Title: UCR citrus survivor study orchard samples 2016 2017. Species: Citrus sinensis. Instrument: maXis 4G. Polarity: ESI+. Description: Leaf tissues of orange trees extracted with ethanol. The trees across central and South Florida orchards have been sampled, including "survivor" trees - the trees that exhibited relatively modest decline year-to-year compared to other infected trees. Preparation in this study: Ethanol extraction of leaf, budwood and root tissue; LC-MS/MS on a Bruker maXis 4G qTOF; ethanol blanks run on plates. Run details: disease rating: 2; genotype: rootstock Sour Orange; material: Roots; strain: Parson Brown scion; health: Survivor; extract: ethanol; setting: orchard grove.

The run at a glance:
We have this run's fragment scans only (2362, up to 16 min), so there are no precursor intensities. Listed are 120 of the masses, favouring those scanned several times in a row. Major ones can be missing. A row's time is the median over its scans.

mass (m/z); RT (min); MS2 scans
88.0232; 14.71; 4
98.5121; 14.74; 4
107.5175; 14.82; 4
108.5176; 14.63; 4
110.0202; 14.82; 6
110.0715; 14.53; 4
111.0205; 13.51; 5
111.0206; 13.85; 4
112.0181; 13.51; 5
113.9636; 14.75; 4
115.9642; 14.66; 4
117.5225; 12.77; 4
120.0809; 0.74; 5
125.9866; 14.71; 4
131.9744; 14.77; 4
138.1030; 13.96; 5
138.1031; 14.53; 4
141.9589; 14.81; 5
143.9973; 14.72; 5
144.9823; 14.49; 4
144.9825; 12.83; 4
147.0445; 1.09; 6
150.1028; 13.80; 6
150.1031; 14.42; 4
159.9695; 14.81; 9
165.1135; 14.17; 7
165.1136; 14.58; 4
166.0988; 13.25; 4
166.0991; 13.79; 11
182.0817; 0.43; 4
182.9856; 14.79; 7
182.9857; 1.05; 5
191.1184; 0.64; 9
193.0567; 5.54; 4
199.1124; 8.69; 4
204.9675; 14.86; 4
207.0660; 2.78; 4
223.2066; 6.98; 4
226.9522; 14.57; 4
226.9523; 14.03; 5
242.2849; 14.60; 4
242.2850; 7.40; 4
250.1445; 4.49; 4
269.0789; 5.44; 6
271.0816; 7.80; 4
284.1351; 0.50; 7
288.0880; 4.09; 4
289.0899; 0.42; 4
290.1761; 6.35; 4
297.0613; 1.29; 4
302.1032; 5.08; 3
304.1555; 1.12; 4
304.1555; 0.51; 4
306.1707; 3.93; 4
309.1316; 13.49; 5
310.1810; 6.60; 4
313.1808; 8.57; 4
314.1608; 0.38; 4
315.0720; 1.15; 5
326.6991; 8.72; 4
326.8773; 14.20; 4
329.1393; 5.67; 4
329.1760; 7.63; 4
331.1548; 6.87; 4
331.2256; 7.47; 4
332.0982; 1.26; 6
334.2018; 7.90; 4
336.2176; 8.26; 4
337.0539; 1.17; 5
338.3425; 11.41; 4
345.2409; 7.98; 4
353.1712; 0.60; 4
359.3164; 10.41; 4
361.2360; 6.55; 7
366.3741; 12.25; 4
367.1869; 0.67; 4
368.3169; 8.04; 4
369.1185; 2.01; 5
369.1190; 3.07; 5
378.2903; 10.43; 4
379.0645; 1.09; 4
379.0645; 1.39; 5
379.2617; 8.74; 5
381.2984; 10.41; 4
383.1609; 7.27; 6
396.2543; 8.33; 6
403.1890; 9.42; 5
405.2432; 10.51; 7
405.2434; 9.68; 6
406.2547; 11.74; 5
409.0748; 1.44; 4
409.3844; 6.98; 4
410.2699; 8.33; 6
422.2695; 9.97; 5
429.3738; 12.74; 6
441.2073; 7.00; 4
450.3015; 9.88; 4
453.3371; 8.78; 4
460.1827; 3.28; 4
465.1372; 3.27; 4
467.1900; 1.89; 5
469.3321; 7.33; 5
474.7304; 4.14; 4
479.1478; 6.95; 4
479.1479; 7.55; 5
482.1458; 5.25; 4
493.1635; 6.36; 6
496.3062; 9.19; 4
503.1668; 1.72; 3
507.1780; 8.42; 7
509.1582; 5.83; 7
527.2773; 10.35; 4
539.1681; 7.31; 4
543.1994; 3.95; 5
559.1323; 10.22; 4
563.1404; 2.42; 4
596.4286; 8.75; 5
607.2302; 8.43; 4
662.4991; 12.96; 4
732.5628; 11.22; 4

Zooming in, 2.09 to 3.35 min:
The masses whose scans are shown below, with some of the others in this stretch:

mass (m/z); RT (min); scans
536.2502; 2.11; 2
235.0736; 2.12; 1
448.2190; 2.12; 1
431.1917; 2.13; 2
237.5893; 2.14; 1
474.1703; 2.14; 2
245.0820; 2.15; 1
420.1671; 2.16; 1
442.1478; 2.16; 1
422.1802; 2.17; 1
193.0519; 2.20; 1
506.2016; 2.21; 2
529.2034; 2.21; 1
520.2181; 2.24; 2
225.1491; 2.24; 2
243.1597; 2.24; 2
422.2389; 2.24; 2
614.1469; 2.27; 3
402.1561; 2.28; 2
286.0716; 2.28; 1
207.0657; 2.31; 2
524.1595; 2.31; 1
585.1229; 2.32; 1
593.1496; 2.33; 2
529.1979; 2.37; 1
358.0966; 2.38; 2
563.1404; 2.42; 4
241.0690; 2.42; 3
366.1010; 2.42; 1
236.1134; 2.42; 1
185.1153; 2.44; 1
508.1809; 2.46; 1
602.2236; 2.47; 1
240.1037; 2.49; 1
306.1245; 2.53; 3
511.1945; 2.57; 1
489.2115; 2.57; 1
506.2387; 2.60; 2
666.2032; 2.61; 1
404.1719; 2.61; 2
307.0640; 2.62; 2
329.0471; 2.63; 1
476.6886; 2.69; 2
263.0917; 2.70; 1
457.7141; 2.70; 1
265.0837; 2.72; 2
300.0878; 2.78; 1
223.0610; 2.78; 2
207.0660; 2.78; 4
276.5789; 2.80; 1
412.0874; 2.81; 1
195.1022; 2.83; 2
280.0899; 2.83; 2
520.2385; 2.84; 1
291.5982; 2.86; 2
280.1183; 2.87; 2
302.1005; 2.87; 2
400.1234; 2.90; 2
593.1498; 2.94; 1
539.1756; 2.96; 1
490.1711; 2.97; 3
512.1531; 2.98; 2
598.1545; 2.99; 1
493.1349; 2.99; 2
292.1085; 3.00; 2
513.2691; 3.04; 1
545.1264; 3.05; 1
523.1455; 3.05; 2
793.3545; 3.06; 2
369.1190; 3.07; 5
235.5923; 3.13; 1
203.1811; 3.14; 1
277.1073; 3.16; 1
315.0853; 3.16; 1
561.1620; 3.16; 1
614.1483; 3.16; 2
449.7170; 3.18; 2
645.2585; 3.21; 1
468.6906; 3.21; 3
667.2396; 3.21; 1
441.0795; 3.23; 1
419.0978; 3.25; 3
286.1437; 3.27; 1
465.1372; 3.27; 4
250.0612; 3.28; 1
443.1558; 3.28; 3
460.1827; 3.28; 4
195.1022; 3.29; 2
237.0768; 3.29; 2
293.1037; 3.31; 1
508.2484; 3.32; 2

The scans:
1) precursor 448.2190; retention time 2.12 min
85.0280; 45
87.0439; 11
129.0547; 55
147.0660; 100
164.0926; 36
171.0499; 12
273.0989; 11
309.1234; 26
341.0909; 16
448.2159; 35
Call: The ion is C20H34NO10+. Likely class: Organooxygen compounds.
Peaks: 85.0280 = C4H5O2+ | 87.0439 = C4H7O2+ | 129.0547 = C6H9O3+ | 147.0660 = C6H11O4+ | 164.0926 = C6H14NO4+ | 171.0499 = C4H11O7+ | 448.2159 = C20H34NO10+ precursor

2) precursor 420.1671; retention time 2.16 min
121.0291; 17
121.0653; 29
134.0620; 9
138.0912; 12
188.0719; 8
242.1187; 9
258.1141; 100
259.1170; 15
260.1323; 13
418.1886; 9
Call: Ion C21H26NO8+, likely [M+H]+ of C21H25NO8; structure open.

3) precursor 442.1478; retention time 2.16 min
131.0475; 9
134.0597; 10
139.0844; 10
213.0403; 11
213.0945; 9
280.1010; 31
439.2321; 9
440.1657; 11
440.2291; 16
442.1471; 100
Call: Comes out with scan 2, and the two masses fit one molecule, C21H25NO8, as [M+H]+ there and [M+Na]+ here. So this ion is probably C21H25NNaO8+.

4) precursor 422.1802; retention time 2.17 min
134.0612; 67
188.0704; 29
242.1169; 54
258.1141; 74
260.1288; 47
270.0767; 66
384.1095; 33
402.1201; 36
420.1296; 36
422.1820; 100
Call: Precursor loses C6H12O6 to 242.1169.

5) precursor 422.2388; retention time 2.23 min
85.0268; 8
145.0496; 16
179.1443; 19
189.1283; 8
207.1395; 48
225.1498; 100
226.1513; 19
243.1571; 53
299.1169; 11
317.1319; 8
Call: Ion C19H36NO9+, likely [M+NH4]+ of C19H32O9; structure open. This scan alone may not settle the call.
Peaks: 145.0496 = C6H9O4+ | 179.1443 = C12H19O+ | 189.1283 = C13H17O+ | 225.1498 = C13H21O3+

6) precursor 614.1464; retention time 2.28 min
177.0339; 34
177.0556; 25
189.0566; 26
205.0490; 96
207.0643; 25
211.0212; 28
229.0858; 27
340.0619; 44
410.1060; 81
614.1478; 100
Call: Formula candidates: C28H28N3O11S+ 0.12.

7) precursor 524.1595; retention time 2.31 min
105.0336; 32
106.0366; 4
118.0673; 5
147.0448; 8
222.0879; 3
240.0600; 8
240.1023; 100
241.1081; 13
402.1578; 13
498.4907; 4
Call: Ion formula probably C24H30NO10S+. This scan alone may not settle the call.
Peaks: 105.0336 = C7H5O+ | 147.0448 = C9H7O2+ | 240.1023 = C15H14NO2+

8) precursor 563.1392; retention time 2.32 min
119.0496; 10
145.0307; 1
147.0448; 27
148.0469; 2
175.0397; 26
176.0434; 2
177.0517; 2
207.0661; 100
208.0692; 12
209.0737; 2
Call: The ion is C26H27O14+.
Peaks: 119.0496 = C8H7O+ | 147.0448 = C9H7O2+ | 175.0397 = C10H7O3+ | 207.0661 = C11H11O4+

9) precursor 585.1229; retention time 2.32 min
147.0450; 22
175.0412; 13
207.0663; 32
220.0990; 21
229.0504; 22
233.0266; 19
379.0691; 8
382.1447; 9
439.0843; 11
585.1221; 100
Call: Ion C26H26NaO14+, likely [M+Na]+ of C26H26O14; structure open.

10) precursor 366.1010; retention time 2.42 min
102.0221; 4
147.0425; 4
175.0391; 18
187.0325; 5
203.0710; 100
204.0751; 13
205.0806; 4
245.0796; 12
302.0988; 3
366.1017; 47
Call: The ion is C17H20NO6S+. Likely class: Coumarins and derivatives.
Peaks: 175.0391 = C10H7O3+ | 203.0710 = C12H11O3+ | 366.1017 = C17H20NO6S+ precursor

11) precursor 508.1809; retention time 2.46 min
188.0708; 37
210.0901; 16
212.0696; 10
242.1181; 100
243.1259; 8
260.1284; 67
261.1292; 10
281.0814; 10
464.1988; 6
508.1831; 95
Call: Ion C24H30NO11+, likely [M+H]+ of C24H29NO11; structure open. Likely class: Quinolines and derivatives.
Peaks: 188.0708 = C11H10NO2+ | 210.0901 = C11H14O4+• | 242.1181 = C15H16NO2+ | 260.1284 = C15H18NO3+ | 281.0814 = C17H13O4+ | 508.1831 = C24H30NO11+ precursor

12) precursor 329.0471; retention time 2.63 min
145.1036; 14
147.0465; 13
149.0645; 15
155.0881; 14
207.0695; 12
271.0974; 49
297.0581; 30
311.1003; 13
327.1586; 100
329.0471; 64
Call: The ion is C15H14NaO5S+. This ion alone may not settle the call. Much of the strong signal is not assigned to this ion.

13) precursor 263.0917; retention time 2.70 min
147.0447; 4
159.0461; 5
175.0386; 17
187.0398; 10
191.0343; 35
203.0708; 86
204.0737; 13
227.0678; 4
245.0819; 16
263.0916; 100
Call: Ion C14H15O5+, likely [M+H]+ of C14H14O5; structure open. Likely class: Coumarins and derivatives.
Peaks: 147.0447 = C9H7O2+ | 175.0386 = C10H7O3+ | 187.0398 = C11H7O3+ | 191.0343 = C10H7O4+ | 203.0708 = C12H11O3+ | 245.0819 = C14H13O4+ | 263.0916 = C14H15O5+ precursor

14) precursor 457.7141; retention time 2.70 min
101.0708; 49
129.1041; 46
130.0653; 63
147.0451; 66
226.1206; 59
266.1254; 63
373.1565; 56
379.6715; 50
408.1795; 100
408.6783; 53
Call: By mass alone: 130.0653 C9H8N+, 101.0708 C4H9N2O+.

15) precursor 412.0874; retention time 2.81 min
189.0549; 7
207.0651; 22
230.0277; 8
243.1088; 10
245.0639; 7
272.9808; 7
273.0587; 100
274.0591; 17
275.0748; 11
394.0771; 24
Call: Ion C18H17ClF2N3O4+; neutral C18H16ClF2N3O4, RDBE 11; structure open.
Peaks: 189.0549 = C11H9O3+ | 207.0651 = C11H11O4+ | 273.0587 = C15H11ClFN2+ | 275.0748 = C15H13ClFN2+ | 394.0771 = C18H15ClF2N3O3+

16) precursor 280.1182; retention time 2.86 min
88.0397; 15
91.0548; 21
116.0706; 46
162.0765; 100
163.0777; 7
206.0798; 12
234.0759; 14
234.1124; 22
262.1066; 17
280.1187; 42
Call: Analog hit: N-Phenylacetylglutamic acid | O=C(O)CCC(NC(=O)Cc1ccccc1)C(=O)O | [M+H]+ | delta +14.0157 | +CH2. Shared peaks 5, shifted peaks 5. That gives C14H17NO5 ([M+H]+). The scaffold is a hypothesis.
Peaks: 88.0397 = C3H6NO2+ | 91.0548 = C7H7+ | 116.0706 = C5H10NO2+ | 162.0765 = C6H12NO4+ | 234.0759 = C12H12NO4+ | 234.1124 = C13H16NO3+ | 280.1187 = C14H18NO5+ precursor

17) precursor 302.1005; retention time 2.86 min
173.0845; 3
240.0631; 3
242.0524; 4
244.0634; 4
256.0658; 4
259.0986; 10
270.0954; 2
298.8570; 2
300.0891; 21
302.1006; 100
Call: Elutes with scan 16, and the two masses fit one molecule, C14H17NO5, as [M+H]+ there and [M+Na]+ here. So this ion is probably C14H17NNaO5+.

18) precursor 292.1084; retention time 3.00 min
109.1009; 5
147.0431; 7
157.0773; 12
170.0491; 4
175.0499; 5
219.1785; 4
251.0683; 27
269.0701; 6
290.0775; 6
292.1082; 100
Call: By mass alone: 109.1009 C8H13+.

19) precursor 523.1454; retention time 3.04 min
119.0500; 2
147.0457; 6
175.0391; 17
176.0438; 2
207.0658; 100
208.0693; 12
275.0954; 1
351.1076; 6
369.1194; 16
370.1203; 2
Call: Ion C24H27O13+, likely [M+H]+ of C24H26O13; structure open. Likely class: Organooxygen compounds.
Peaks: 175.0391 = C10H7O3+ | 207.0658 = C11H11O4+ | 351.1076 = C17H19O8+ | 369.1194 = C17H21O9+

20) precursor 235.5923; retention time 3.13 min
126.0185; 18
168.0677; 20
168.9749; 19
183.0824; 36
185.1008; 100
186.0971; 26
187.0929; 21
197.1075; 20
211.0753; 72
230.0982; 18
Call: Unassigned.

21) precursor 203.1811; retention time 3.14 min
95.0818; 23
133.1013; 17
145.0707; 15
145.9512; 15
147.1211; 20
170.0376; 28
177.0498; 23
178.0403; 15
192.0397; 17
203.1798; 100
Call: By mass alone: 133.1013 C10H13+.

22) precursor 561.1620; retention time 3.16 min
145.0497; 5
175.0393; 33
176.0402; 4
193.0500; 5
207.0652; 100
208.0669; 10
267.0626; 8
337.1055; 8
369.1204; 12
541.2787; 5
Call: Ion C27H29O13+, likely [M+H]+ of C27H28O13; structure open.
Peaks: 145.0497 = C6H9O4+ | 175.0393 = C10H7O3+ | 193.0500 = C10H9O4+ | 207.0652 = C11H11O4+
Ranked candidates for C27H28O13 [M+H]+: COc1cc(C=CC(=O)OC2(C(=O)O)CC(O)C(O)C(OC(=O)C=Cc3ccc(O)c(O)c3)C2)cc(OC)c1O: 0.10 | 5-O-caffeoyl-4-O-sinapoylquinic acid, COc1cc(C=CC(=O)OC2C(O)CC(O)(C(=O)O)CC2OC(=O)C=Cc2ccc(O)c(O)c2)cc(OC)c1O: 0.08 | not listed: 0.82

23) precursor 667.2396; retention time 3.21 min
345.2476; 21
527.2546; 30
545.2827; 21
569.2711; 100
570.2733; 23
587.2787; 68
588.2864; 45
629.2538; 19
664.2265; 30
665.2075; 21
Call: Ion formula probably C30H44NaO13S+. This scan alone may not settle the call.

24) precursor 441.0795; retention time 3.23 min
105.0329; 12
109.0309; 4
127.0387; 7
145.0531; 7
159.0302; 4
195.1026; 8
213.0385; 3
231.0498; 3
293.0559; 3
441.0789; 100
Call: Ion formula probably C20H18NaO10+. This ion alone may not settle the call.

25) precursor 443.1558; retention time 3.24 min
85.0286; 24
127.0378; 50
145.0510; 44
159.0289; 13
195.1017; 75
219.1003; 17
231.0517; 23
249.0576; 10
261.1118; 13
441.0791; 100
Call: The ion is C20H27O11+. This scan alone may not settle the call.

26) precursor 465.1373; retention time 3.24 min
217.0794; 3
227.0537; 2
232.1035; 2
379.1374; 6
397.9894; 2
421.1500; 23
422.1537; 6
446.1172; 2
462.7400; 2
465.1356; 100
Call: Ion formula probably C20H26NaO11+. This scan alone may not settle the call.

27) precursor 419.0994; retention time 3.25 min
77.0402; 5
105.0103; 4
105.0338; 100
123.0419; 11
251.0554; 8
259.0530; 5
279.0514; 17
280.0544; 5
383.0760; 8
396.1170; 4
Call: The ion is C20H19O10+. Likely class: Organooxygen compounds. This scan alone may not settle the call.
Peaks: 105.0338 = C7H5O+ | 251.0554 = C12H11O6+ | 279.0514 = C13H11O7+ | 383.0760 = C20H15O8+

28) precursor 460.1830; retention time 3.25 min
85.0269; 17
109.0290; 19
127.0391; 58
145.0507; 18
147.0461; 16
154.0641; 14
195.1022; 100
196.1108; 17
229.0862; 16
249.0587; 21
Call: Ion formula probably C20H30NO11+.
Peaks: 109.0290 = C6H5O2+ | 127.0391 = C6H7O3+ | 145.0507 = C6H9O4+ | 195.1022 = C11H15O3+ | 196.1108 = C11H16O3+• | 229.0862 = C14H13O3+

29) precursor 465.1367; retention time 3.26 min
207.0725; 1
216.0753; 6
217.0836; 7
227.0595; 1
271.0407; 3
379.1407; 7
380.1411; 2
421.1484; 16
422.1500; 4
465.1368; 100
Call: Ion C20H26NaO11+, likely [M+Na]+ of C20H26O11; structure open. This scan alone may not settle the call.
Peaks: 216.0753 = C11H13NaO3+• | 217.0836 = C11H14NaO3+ | 421.1484 = C19H26NaO9+ | 465.1368 = C20H26NaO11+ precursor
Ranked candidates for C20H26O11 [M+Na]+: CC=Cc1cc(OC)c(OC2OC(COC(=O)CC(=O)O)C(O)C(O)C2O)c(OC)c1 (in silico): 0.12 | not listed: 0.88

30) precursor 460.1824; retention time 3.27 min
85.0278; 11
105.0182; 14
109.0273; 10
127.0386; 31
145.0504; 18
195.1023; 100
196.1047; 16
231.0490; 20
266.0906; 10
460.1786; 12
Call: Appears at about the same time as scan 29, and the two masses fit one molecule, C20H26O11, as [M+Na]+ there and [M+NH4]+ here. The ion is then C20H30NO11+.
Peaks: 85.0278 = C4H5O2+ | 105.0182 = C3H5O4+ | 127.0386 = C6H7O3+ | 145.0504 = C6H9O4+ | 195.1023 = C11H15O3+ | 460.1786 = C20H30NO11+ precursor

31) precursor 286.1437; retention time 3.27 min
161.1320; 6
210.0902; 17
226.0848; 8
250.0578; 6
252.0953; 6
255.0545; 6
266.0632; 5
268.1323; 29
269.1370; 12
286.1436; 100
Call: Ion formula probably C17H20NO3+. This scan alone may not settle the call.

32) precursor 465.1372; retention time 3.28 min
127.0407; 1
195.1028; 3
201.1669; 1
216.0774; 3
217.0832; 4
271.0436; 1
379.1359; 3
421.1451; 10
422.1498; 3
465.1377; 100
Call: The ion is C20H26NaO11+. This ion alone may not settle the call.

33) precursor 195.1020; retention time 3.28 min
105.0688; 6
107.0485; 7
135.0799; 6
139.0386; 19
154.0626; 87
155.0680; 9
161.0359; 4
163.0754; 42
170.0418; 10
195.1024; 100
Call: The ion is C11H15O3+. Likely class: Phenols. This scan alone may not settle the call.
Peaks: 107.0485 = C7H7O+ | 135.0799 = C9H11O+ | 139.0386 = C7H7O3+ | 154.0626 = C8H10O3+• | 163.0754 = C10H11O2+ | 195.1024 = C11H15O3+ precursor

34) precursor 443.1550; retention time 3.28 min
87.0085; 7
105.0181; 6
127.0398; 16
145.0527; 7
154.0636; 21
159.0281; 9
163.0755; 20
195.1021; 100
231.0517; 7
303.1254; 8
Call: Elutes with scan 29, and the two masses fit one molecule, C20H26O11, as [M+Na]+ there and [M+H]+ here. That would make the ion C20H27O11+.
Peaks: 87.0085 = C3H3O3+ | 105.0181 = C3H5O4+ | 127.0398 = C6H7O3+ | 154.0636 = C8H10O3+• | 163.0755 = C10H11O2+ | 195.1021 = C11H15O3+

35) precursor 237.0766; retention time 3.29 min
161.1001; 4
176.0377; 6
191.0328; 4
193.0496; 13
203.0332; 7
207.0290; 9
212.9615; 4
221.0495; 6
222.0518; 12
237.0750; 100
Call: The ion is C12H13O5+.

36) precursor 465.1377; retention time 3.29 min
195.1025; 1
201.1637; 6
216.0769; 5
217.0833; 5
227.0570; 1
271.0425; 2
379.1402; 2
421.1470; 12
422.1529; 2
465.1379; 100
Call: Ion C20H26NaO11+, likely [M+Na]+ of C20H26O11; structure open.
Peaks: 195.1025 = C11H15O3+ | 201.1637 = C15H21+ | 216.0769 = C11H13NaO3+• | 217.0833 = C11H14NaO3+ | 271.0425 = C9H12NaO8+ | 379.1402 = C19H23O8+ | 421.1470 = C19H26NaO9+ | 465.1379 = C20H26NaO11+ precursor
Ranked candidates for C20H26O11 [M+Na]+: CC=Cc1cc(OC)c(OC2OC(COC(=O)CC(=O)O)C(O)C(O)C2O)c(OC)c1 (in silico): 0.16 | not listed: 0.84

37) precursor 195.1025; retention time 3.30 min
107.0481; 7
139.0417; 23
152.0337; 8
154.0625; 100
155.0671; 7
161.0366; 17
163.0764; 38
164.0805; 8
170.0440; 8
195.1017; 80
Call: The ion is C11H15O3+. Likely class: Phenols. This scan alone may not settle the call.
Peaks: 154.0625 = C8H10O3+• | 163.0764 = C10H11O2+ | 195.1017 = C11H15O3+ precursor

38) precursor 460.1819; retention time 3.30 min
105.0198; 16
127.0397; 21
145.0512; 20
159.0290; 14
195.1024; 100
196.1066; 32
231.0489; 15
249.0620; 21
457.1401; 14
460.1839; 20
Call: Appears at about the same time as scan 29, and the two masses fit one molecule, C20H26O11, as [M+Na]+ there and [M+NH4]+ here. The ion is then C20H30NO11+.
Peaks: 127.0397 = C6H7O3+ | 159.0290 = C6H7O5+ | 195.1024 = C11H15O3+ | 249.0620 = C9H13O8+ | 460.1839 = C20H30NO11+ precursor

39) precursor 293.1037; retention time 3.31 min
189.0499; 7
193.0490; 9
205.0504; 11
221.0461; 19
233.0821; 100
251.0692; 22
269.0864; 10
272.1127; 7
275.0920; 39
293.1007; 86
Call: Precursor loses H2O to 275.0920, C2H4O2 to 233.0821.

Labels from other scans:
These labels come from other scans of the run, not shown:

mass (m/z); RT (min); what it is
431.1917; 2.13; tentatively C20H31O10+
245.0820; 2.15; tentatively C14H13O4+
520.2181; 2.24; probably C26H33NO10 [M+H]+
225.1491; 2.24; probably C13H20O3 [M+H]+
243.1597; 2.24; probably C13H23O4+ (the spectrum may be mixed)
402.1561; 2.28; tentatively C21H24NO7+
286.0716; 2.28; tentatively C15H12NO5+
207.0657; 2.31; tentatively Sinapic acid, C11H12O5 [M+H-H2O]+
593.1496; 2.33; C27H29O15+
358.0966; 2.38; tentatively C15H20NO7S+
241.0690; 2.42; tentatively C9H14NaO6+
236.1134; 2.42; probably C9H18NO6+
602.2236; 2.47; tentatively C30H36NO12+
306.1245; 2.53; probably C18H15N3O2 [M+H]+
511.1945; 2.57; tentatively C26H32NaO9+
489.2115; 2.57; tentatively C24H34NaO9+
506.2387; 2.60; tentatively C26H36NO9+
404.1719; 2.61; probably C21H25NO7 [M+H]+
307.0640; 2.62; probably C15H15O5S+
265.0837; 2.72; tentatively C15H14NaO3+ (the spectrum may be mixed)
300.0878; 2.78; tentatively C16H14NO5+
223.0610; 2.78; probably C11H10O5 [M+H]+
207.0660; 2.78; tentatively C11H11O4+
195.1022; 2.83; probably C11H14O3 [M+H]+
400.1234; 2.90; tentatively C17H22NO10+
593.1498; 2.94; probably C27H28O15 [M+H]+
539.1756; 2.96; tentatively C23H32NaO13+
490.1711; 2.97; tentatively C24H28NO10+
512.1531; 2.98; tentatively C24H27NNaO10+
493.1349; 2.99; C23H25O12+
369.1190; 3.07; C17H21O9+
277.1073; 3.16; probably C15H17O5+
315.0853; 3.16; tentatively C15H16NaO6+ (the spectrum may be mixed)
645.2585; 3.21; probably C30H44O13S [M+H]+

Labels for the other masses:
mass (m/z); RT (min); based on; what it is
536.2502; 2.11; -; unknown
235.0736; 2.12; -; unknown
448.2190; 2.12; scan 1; C20H34NO10+
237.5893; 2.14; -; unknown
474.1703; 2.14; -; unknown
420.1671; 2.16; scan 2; probably C21H25NO8 [M+H]+
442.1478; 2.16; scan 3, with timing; probably [M+Na]+ of the molecule that gives 420.1671 (C21H25NO8)
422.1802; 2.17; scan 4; unknown
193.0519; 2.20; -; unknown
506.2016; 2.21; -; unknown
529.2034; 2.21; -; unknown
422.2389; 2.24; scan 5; probably C19H32O9 [M+NH4]+
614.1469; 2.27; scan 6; unknown
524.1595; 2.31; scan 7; tentatively C24H30NO10S+
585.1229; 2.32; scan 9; probably C26H26O14 [M+Na]+
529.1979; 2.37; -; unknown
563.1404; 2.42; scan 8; C26H27O14+
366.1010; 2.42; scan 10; C17H20NO6S+
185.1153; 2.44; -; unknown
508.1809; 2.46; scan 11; probably C24H29NO11 [M+H]+
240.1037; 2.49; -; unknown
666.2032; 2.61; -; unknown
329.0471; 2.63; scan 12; probably C15H14NaO5S+ (the spectrum may be mixed)
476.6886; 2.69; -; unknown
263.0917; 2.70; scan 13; probably C14H14O5 [M+H]+
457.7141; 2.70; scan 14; unknown
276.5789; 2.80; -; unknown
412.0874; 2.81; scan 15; C18H17ClF2N3O4+
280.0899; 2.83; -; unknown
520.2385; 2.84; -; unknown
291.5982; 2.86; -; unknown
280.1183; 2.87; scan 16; probably C14H17NO5 [M+H]+
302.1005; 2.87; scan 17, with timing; probably [M+Na]+ of the molecule that gives 280.1183 (C14H17NO5)
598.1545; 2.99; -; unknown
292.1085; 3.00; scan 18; unknown
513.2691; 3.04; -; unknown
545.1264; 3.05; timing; probably [M+Na]+ of the molecule that gives 523.1455 (C24H26O13)
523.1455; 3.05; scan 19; probably C24H26O13 [M+H]+
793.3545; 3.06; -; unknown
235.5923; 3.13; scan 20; unknown
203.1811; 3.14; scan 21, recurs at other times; unknown (perhaps background, or a peak's tail)
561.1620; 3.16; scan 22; probably C27H28O13 [M+H]+
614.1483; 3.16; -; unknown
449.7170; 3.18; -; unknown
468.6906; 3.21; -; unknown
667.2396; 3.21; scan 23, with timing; probably [M+Na]+ of the molecule that gives 645.2585 (C30H44O13S)
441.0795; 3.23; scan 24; tentatively C20H18NaO10+
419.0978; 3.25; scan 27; probably C20H19O10+
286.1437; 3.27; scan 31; tentatively C17H20NO3+
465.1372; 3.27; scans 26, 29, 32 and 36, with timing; probably [M+Na]+ of the molecule that gives 443.1558 (C20H26O11)
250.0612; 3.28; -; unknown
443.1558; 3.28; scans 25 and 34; probably C20H26O11 [M+H]+
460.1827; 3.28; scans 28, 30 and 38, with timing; probably [M+NH4]+ of the molecule that gives 443.1558 (C20H26O11)
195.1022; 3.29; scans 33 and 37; probably C11H15O3+
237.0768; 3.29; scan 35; probably C12H13O5+
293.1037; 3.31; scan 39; unknown
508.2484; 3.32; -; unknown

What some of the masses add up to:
- At 2.16 min, 2 masses probably come from one molecule, C21H25NO8: 420.1671 [M+H]+ and 442.1478 [M+Na]+.
- At 2.87 min, 2 masses probably come from one molecule, C14H17NO5: 280.1183 [M+H]+ and 302.1005 [M+Na]+.
- At 3.05 min, 2 masses probably come from one molecule, C24H26O13: 523.1455 [M+H]+ and 545.1264 [M+Na]+.
- At 3.21 min, 2 masses probably come from one molecule, C30H44O13S: 645.2585 [M+H]+ and 667.2396 [M+Na]+.
- At 3.28 min, 3 masses probably come from one molecule, C20H26O11: 443.1558 [M+H]+, 465.1372 [M+Na]+ and 460.1827 [M+NH4]+.